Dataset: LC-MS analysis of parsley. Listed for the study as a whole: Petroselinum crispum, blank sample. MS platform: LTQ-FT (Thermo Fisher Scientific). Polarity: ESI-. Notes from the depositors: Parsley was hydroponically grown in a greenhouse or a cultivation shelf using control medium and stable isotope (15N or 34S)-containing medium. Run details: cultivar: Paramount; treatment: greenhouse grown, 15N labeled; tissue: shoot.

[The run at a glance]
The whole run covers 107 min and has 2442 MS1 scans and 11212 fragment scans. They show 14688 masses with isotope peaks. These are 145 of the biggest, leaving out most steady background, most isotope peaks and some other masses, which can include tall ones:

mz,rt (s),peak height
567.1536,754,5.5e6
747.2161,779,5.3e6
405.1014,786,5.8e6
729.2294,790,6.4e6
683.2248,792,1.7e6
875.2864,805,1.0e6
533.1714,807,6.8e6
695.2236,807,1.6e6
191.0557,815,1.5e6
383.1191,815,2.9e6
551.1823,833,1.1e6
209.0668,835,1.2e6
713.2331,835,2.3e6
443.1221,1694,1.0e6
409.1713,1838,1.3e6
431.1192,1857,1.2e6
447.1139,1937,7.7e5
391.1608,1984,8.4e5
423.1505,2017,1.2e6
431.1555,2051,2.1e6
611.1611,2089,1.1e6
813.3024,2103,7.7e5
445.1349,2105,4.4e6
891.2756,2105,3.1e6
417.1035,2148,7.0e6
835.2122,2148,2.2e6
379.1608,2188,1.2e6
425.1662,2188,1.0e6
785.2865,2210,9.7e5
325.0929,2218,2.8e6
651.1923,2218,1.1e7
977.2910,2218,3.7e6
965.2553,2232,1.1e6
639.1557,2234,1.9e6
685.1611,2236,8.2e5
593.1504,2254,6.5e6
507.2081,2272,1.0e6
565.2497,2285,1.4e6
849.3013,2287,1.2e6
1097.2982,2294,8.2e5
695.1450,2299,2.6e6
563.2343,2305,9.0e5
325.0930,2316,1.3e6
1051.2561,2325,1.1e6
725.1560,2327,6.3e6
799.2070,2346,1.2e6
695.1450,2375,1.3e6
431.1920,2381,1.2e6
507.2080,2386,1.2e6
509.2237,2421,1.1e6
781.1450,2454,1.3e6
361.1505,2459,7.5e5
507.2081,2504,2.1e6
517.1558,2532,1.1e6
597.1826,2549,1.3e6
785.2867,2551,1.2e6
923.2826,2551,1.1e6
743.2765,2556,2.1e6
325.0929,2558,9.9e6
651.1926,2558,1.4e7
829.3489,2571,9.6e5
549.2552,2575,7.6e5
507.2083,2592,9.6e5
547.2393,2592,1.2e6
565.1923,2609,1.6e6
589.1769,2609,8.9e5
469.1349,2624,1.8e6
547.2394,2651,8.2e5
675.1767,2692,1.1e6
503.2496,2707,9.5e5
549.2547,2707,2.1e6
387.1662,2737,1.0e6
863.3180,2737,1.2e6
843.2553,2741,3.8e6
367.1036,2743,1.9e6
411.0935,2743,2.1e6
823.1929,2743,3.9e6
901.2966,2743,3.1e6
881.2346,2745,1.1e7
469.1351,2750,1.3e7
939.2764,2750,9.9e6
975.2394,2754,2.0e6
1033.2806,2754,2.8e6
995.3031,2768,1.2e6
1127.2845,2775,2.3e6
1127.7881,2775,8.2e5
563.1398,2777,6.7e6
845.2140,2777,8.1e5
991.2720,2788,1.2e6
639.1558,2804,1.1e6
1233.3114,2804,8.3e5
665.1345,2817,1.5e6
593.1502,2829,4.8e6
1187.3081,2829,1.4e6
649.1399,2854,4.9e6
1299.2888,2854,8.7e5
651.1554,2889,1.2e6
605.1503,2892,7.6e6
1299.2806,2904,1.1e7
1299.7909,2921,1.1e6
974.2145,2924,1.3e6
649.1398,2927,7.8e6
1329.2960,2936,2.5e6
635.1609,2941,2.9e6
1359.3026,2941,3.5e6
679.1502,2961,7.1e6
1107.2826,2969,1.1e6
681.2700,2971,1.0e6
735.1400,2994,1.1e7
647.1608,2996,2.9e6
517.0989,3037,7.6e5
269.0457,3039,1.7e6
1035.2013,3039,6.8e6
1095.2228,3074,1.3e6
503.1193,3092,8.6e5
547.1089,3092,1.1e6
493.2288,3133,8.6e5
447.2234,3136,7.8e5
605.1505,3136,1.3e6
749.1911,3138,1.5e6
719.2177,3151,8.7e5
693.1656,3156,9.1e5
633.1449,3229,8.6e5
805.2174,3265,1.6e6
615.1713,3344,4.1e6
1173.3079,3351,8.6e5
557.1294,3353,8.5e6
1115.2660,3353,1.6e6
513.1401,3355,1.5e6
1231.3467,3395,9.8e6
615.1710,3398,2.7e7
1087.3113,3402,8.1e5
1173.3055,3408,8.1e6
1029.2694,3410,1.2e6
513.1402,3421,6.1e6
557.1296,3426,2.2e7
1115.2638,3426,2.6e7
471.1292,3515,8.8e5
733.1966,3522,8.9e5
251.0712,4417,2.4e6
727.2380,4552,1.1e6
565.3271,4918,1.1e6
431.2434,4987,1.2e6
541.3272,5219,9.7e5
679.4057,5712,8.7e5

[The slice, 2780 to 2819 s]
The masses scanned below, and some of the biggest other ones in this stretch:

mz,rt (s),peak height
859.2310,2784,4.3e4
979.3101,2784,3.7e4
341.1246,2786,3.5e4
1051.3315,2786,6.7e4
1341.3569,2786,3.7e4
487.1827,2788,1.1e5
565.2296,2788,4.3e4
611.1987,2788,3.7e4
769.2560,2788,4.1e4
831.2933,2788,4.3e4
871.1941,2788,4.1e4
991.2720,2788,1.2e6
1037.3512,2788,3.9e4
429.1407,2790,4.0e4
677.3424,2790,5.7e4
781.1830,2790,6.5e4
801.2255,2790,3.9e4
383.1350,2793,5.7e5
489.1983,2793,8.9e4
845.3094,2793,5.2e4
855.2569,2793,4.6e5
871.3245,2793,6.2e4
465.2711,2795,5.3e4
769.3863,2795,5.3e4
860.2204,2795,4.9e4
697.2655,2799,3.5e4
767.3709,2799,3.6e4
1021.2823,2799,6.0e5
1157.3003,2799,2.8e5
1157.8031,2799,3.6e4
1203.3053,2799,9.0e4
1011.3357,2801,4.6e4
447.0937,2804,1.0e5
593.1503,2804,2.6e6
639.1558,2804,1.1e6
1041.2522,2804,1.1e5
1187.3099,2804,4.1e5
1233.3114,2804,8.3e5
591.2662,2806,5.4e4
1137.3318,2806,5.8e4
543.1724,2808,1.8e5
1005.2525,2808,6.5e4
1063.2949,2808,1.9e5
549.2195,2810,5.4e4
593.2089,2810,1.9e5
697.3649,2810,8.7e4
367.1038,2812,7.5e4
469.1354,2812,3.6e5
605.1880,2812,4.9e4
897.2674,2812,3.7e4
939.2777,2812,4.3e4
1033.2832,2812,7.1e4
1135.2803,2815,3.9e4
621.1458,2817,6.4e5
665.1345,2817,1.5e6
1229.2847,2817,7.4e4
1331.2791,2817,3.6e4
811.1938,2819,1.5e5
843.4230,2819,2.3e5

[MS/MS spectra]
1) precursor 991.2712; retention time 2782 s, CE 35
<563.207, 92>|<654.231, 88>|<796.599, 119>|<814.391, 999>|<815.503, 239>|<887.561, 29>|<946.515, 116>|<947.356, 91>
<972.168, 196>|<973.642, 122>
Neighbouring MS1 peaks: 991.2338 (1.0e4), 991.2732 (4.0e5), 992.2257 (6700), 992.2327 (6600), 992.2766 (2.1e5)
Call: Tentative composition C45H51O25-. Some main peaks are unassigned, so the spectrum may be mixed.

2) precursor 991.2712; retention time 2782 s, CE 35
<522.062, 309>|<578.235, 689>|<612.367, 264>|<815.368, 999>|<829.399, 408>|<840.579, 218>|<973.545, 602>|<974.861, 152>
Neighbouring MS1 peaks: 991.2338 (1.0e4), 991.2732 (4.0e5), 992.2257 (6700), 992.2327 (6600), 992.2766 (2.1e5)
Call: Tentative composition C45H51O25-. This scan alone may not settle the call. Some main peaks are unassigned, so the spectrum may be mixed.

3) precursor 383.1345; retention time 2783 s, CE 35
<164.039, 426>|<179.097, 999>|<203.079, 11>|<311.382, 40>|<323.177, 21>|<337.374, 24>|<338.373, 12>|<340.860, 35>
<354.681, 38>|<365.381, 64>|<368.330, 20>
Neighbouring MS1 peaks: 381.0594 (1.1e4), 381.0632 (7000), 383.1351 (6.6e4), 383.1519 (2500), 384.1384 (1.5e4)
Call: Tentative composition C18H23O9-. This scan alone may not settle the call. Some main peaks are unassigned, so the spectrum may be mixed.

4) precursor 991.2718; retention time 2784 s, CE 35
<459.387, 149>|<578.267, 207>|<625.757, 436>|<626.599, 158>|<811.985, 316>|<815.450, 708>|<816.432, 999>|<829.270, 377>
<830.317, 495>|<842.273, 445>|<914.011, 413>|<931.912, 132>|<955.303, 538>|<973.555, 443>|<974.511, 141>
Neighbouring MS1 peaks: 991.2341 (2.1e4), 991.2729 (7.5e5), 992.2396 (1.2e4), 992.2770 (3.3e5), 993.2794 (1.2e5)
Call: Tentative composition C45H51O25-. This scan alone may not settle the call. Some main peaks are unassigned, so the spectrum may be mixed.

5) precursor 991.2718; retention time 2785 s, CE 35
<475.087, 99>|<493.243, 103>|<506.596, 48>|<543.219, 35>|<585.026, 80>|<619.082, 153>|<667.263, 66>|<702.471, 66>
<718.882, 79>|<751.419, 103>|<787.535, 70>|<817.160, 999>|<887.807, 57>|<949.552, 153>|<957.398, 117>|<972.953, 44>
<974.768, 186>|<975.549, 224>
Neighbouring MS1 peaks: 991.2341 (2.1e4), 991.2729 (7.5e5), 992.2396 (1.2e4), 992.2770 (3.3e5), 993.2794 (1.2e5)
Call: Tentative composition C45H51O25-. This scan alone may not settle the call. Some main peaks are unassigned, so the spectrum may be mixed.

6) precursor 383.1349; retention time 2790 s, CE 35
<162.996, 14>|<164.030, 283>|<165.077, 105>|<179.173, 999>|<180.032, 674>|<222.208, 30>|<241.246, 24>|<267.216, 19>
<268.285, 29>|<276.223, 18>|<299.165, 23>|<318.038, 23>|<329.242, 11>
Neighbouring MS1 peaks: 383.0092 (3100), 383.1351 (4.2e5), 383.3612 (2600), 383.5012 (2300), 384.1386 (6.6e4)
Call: Tentative composition C18H23O9-. This scan alone may not settle the call. Some main peaks are unassigned, so the spectrum may be mixed.

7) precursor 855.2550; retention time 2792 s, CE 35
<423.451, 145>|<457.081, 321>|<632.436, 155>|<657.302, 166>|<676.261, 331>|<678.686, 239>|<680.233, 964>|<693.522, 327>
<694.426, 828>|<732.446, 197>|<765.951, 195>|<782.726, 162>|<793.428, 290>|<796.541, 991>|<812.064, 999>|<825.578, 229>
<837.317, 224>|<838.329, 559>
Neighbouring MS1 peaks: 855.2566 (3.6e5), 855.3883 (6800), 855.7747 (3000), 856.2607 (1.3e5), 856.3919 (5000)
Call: Tentative composition C38H47O22-. Some main peaks are unassigned, so the spectrum may be mixed.

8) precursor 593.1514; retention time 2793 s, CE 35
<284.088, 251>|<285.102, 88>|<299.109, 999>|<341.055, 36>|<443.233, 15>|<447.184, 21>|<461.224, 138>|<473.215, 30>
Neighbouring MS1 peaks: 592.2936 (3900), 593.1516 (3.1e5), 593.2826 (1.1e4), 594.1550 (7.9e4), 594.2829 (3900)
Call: Tentative composition C27H29O15-. This ion alone may not settle the call.
Peak formulas, by exact mass: m/z 299.109 C21H15O2-

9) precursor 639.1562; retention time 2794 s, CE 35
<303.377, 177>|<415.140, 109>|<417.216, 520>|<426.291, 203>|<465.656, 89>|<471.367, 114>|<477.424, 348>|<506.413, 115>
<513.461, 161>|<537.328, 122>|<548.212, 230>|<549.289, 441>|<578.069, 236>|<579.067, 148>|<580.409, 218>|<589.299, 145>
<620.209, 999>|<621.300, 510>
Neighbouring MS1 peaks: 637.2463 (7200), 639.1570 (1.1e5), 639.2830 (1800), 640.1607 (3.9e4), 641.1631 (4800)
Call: Tentative composition C28H31O17-. Some main peaks are unassigned, so the spectrum may be mixed.

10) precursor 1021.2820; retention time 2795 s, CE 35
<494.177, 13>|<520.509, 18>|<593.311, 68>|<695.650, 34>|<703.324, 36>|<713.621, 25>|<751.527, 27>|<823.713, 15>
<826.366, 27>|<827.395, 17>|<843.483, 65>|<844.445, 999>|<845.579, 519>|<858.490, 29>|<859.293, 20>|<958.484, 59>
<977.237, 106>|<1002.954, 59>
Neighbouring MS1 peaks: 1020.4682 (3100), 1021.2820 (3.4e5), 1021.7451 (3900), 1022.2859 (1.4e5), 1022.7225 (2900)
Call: Tentative composition C46H53O26-. Some main peaks are unassigned, so the spectrum may be mixed.

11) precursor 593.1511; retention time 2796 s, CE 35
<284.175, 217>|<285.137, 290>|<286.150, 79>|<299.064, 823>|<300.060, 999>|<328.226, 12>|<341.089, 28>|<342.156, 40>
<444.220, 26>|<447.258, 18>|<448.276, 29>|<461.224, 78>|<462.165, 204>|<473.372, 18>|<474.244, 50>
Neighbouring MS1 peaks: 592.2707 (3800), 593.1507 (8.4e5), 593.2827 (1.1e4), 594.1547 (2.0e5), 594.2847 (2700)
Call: Tentative composition C27H29O15-. This scan alone may not settle the call.

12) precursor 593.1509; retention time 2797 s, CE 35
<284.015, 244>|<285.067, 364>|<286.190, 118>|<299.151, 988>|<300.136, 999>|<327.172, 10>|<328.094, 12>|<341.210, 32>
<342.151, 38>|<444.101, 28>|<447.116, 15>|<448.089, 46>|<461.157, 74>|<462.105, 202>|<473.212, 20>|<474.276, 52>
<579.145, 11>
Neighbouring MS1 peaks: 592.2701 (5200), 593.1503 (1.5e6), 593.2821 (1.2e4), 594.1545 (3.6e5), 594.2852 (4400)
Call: Tentative composition C27H29O15-. This ion alone may not settle the call.
Peak formulas, by exact mass: m/z 299.151 C15H23O6-; m/z 300.136 C18H20O4-•

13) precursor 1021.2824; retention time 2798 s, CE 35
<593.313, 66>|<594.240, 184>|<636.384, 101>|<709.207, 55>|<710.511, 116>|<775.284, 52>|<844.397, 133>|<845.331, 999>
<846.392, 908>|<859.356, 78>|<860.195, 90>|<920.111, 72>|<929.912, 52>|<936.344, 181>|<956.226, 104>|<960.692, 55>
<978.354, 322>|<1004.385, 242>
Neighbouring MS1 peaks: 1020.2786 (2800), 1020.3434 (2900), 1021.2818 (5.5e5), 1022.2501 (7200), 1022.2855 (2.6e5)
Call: Tentative composition C46H53O26-. This scan alone may not settle the call. Some main peaks are unassigned, so the spectrum may be mixed.

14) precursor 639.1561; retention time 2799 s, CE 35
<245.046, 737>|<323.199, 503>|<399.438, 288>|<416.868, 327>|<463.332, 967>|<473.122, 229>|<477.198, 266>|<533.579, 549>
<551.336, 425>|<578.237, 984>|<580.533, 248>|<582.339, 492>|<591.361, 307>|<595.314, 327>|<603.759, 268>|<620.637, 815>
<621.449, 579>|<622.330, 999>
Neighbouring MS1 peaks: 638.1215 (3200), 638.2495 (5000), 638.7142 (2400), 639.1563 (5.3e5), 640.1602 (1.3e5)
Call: Tentative composition C28H31O17-. Some main peaks are unassigned, so the spectrum may be mixed.

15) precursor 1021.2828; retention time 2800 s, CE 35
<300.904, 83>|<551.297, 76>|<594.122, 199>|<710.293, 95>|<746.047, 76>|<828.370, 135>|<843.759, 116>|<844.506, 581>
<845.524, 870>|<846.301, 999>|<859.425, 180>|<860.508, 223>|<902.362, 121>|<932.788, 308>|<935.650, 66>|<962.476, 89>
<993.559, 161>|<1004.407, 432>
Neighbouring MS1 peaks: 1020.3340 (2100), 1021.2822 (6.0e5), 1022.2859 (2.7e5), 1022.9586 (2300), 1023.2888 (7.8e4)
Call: Tentative composition C46H53O26-. This scan alone may not settle the call. Some main peaks are unassigned, so the spectrum may be mixed.

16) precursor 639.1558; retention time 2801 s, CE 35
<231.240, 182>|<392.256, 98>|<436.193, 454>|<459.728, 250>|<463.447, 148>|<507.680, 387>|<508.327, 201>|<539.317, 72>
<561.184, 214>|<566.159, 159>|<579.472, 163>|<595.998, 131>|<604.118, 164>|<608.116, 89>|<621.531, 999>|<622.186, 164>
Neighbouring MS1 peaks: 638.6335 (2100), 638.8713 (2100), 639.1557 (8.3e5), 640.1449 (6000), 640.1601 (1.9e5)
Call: Tentative composition C28H31O17-. This scan alone may not settle the call. Some main peaks are unassigned, so the spectrum may be mixed.

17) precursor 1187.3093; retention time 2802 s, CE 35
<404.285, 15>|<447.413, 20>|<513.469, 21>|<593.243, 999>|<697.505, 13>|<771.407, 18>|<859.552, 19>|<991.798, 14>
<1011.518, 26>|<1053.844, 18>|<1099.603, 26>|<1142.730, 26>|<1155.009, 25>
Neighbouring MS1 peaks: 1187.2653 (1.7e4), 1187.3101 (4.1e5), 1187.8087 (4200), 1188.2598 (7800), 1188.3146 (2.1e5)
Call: Tentative composition C54H59O30-. Some main peaks are unassigned, so the spectrum may be mixed.

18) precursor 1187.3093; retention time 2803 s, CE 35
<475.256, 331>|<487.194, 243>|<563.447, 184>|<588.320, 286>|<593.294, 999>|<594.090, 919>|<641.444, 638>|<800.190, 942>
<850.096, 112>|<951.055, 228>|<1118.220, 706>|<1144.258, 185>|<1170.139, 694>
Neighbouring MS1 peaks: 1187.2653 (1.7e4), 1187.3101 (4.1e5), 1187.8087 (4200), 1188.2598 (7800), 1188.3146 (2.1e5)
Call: Tentative composition C54H59O30-. Some main peaks are unassigned, so the spectrum may be mixed.

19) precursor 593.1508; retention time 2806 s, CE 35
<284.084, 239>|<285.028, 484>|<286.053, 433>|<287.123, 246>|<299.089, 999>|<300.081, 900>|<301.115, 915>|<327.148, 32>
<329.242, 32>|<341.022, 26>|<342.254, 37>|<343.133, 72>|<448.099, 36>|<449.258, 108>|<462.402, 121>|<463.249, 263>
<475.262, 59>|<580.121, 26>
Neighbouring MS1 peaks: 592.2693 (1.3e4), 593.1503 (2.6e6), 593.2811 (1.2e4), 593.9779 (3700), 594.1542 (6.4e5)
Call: Ion formula C27H29O15-; adduct and structure open.

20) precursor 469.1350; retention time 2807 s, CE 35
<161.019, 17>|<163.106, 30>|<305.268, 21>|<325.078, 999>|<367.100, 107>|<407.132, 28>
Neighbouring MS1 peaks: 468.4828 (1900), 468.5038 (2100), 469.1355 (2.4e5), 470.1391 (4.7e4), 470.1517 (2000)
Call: Tentative composition C21H25O12-. This scan alone may not settle the call.
Peak formulas, by exact mass: m/z 325.078 C11H17O11-

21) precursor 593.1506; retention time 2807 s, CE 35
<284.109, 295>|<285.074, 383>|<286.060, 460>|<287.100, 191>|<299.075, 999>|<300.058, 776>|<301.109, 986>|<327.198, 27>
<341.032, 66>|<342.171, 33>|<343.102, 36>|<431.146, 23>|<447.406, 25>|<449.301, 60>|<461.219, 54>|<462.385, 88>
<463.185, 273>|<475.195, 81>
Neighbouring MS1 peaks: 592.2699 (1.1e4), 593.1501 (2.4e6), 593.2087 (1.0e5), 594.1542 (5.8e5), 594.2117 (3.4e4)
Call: Tentative composition C27H29O15-. This ion alone may not settle the call.

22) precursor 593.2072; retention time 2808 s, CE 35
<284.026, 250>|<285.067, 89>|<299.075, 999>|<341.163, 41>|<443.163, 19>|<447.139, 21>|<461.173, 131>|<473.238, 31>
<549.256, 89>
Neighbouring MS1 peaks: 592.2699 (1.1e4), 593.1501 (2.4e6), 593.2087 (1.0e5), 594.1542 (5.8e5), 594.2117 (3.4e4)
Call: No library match. Formula candidates: C19H38N4O15P-, score 0.08. The spectrum may be mixed.

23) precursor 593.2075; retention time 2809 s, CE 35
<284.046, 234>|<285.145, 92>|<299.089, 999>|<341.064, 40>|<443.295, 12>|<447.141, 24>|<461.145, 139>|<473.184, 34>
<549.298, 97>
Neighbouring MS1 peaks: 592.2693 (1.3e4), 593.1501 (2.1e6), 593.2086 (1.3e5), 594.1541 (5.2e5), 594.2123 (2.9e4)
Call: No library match. Formula candidates: C36H31F2N2O2S-, score 0.38. The spectrum may be mixed.

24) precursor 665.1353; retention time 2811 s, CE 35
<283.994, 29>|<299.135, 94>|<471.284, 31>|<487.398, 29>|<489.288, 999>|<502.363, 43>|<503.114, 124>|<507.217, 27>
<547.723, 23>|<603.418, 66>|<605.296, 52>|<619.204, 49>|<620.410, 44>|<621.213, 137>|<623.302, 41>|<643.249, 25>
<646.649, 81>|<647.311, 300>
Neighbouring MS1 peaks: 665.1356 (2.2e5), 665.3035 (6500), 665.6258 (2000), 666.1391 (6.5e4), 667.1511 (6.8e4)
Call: Tentative composition C29H29O18-. Some main peaks are unassigned, so the spectrum may be mixed.

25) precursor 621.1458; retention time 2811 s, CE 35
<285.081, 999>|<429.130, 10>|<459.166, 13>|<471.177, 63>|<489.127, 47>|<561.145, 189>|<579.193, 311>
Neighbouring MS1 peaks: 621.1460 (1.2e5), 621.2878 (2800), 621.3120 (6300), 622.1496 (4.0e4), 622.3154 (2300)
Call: Tentative composition C28H29O16-. This scan alone may not settle the call.

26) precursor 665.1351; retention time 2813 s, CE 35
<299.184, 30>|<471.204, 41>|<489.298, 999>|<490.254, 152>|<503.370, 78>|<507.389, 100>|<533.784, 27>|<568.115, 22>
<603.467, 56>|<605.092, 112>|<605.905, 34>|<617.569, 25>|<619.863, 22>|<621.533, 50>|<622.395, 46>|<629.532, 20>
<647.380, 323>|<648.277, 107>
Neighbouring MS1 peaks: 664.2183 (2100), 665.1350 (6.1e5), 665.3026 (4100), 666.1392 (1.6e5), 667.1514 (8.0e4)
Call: Tentative composition C29H29O18-. This scan alone may not settle the call. Some main peaks are unassigned, so the spectrum may be mixed.

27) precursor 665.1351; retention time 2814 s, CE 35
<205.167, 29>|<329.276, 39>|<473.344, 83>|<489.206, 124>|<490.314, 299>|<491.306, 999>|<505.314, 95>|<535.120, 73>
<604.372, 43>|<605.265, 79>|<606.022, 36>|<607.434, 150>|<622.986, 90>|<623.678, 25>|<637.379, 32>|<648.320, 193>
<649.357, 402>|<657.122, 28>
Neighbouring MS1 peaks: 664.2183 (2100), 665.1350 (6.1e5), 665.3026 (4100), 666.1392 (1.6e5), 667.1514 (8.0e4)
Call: Tentative composition C29H29O18-. This scan alone may not settle the call. Some main peaks are unassigned, so the spectrum may be mixed.

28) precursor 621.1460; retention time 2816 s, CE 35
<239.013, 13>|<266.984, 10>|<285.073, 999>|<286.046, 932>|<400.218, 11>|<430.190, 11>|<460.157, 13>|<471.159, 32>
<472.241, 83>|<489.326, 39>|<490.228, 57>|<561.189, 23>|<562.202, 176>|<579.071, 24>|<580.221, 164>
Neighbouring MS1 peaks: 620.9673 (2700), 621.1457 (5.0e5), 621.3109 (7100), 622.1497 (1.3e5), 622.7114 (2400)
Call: Tentative composition C28H29O16-. This scan alone may not settle the call.

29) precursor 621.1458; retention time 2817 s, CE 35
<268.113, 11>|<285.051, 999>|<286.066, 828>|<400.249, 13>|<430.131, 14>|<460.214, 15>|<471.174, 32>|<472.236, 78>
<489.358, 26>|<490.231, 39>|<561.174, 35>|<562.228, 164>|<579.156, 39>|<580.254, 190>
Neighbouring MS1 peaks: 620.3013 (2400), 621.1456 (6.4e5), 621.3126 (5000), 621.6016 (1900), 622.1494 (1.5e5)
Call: Tentative composition C28H29O16-. This scan alone may not settle the call. Some main peaks are unassigned, so the spectrum may be mixed.

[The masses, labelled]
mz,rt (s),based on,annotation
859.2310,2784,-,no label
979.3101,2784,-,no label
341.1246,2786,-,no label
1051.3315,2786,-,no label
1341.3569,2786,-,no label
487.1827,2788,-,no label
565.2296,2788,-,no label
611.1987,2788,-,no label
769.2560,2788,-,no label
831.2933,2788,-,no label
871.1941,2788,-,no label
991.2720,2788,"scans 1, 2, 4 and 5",tentatively C45H51O25- (the spectrum may be mixed)
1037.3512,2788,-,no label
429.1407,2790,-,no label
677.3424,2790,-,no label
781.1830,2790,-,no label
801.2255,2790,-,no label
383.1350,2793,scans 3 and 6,tentatively C18H23O9- (the spectrum may be mixed)
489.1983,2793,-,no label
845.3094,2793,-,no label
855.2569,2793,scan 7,tentatively C38H47O22- (the spectrum may be mixed)
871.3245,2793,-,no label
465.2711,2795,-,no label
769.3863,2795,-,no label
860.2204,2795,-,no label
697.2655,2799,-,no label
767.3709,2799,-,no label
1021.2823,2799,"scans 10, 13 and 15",tentatively C46H53O26- (the spectrum may be mixed)
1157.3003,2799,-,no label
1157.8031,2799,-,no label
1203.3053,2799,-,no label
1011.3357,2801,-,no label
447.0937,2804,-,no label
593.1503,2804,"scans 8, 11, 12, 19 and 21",tentatively C27H29O15-
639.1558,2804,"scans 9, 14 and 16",tentatively C28H31O17- (the spectrum may be mixed)
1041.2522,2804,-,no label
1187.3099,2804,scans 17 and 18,tentatively C54H59O30- (the spectrum may be mixed)
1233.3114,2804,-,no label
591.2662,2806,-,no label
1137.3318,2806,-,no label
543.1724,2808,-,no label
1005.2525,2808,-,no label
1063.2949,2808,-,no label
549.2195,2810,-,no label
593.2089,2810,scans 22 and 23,no label
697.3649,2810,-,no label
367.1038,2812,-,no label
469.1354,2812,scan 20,tentatively C21H25O12-
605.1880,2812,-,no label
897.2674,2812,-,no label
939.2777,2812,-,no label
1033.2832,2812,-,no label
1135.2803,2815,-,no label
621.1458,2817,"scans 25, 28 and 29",tentatively C28H29O16-
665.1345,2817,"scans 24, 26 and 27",tentatively C29H29O18- (the spectrum may be mixed)
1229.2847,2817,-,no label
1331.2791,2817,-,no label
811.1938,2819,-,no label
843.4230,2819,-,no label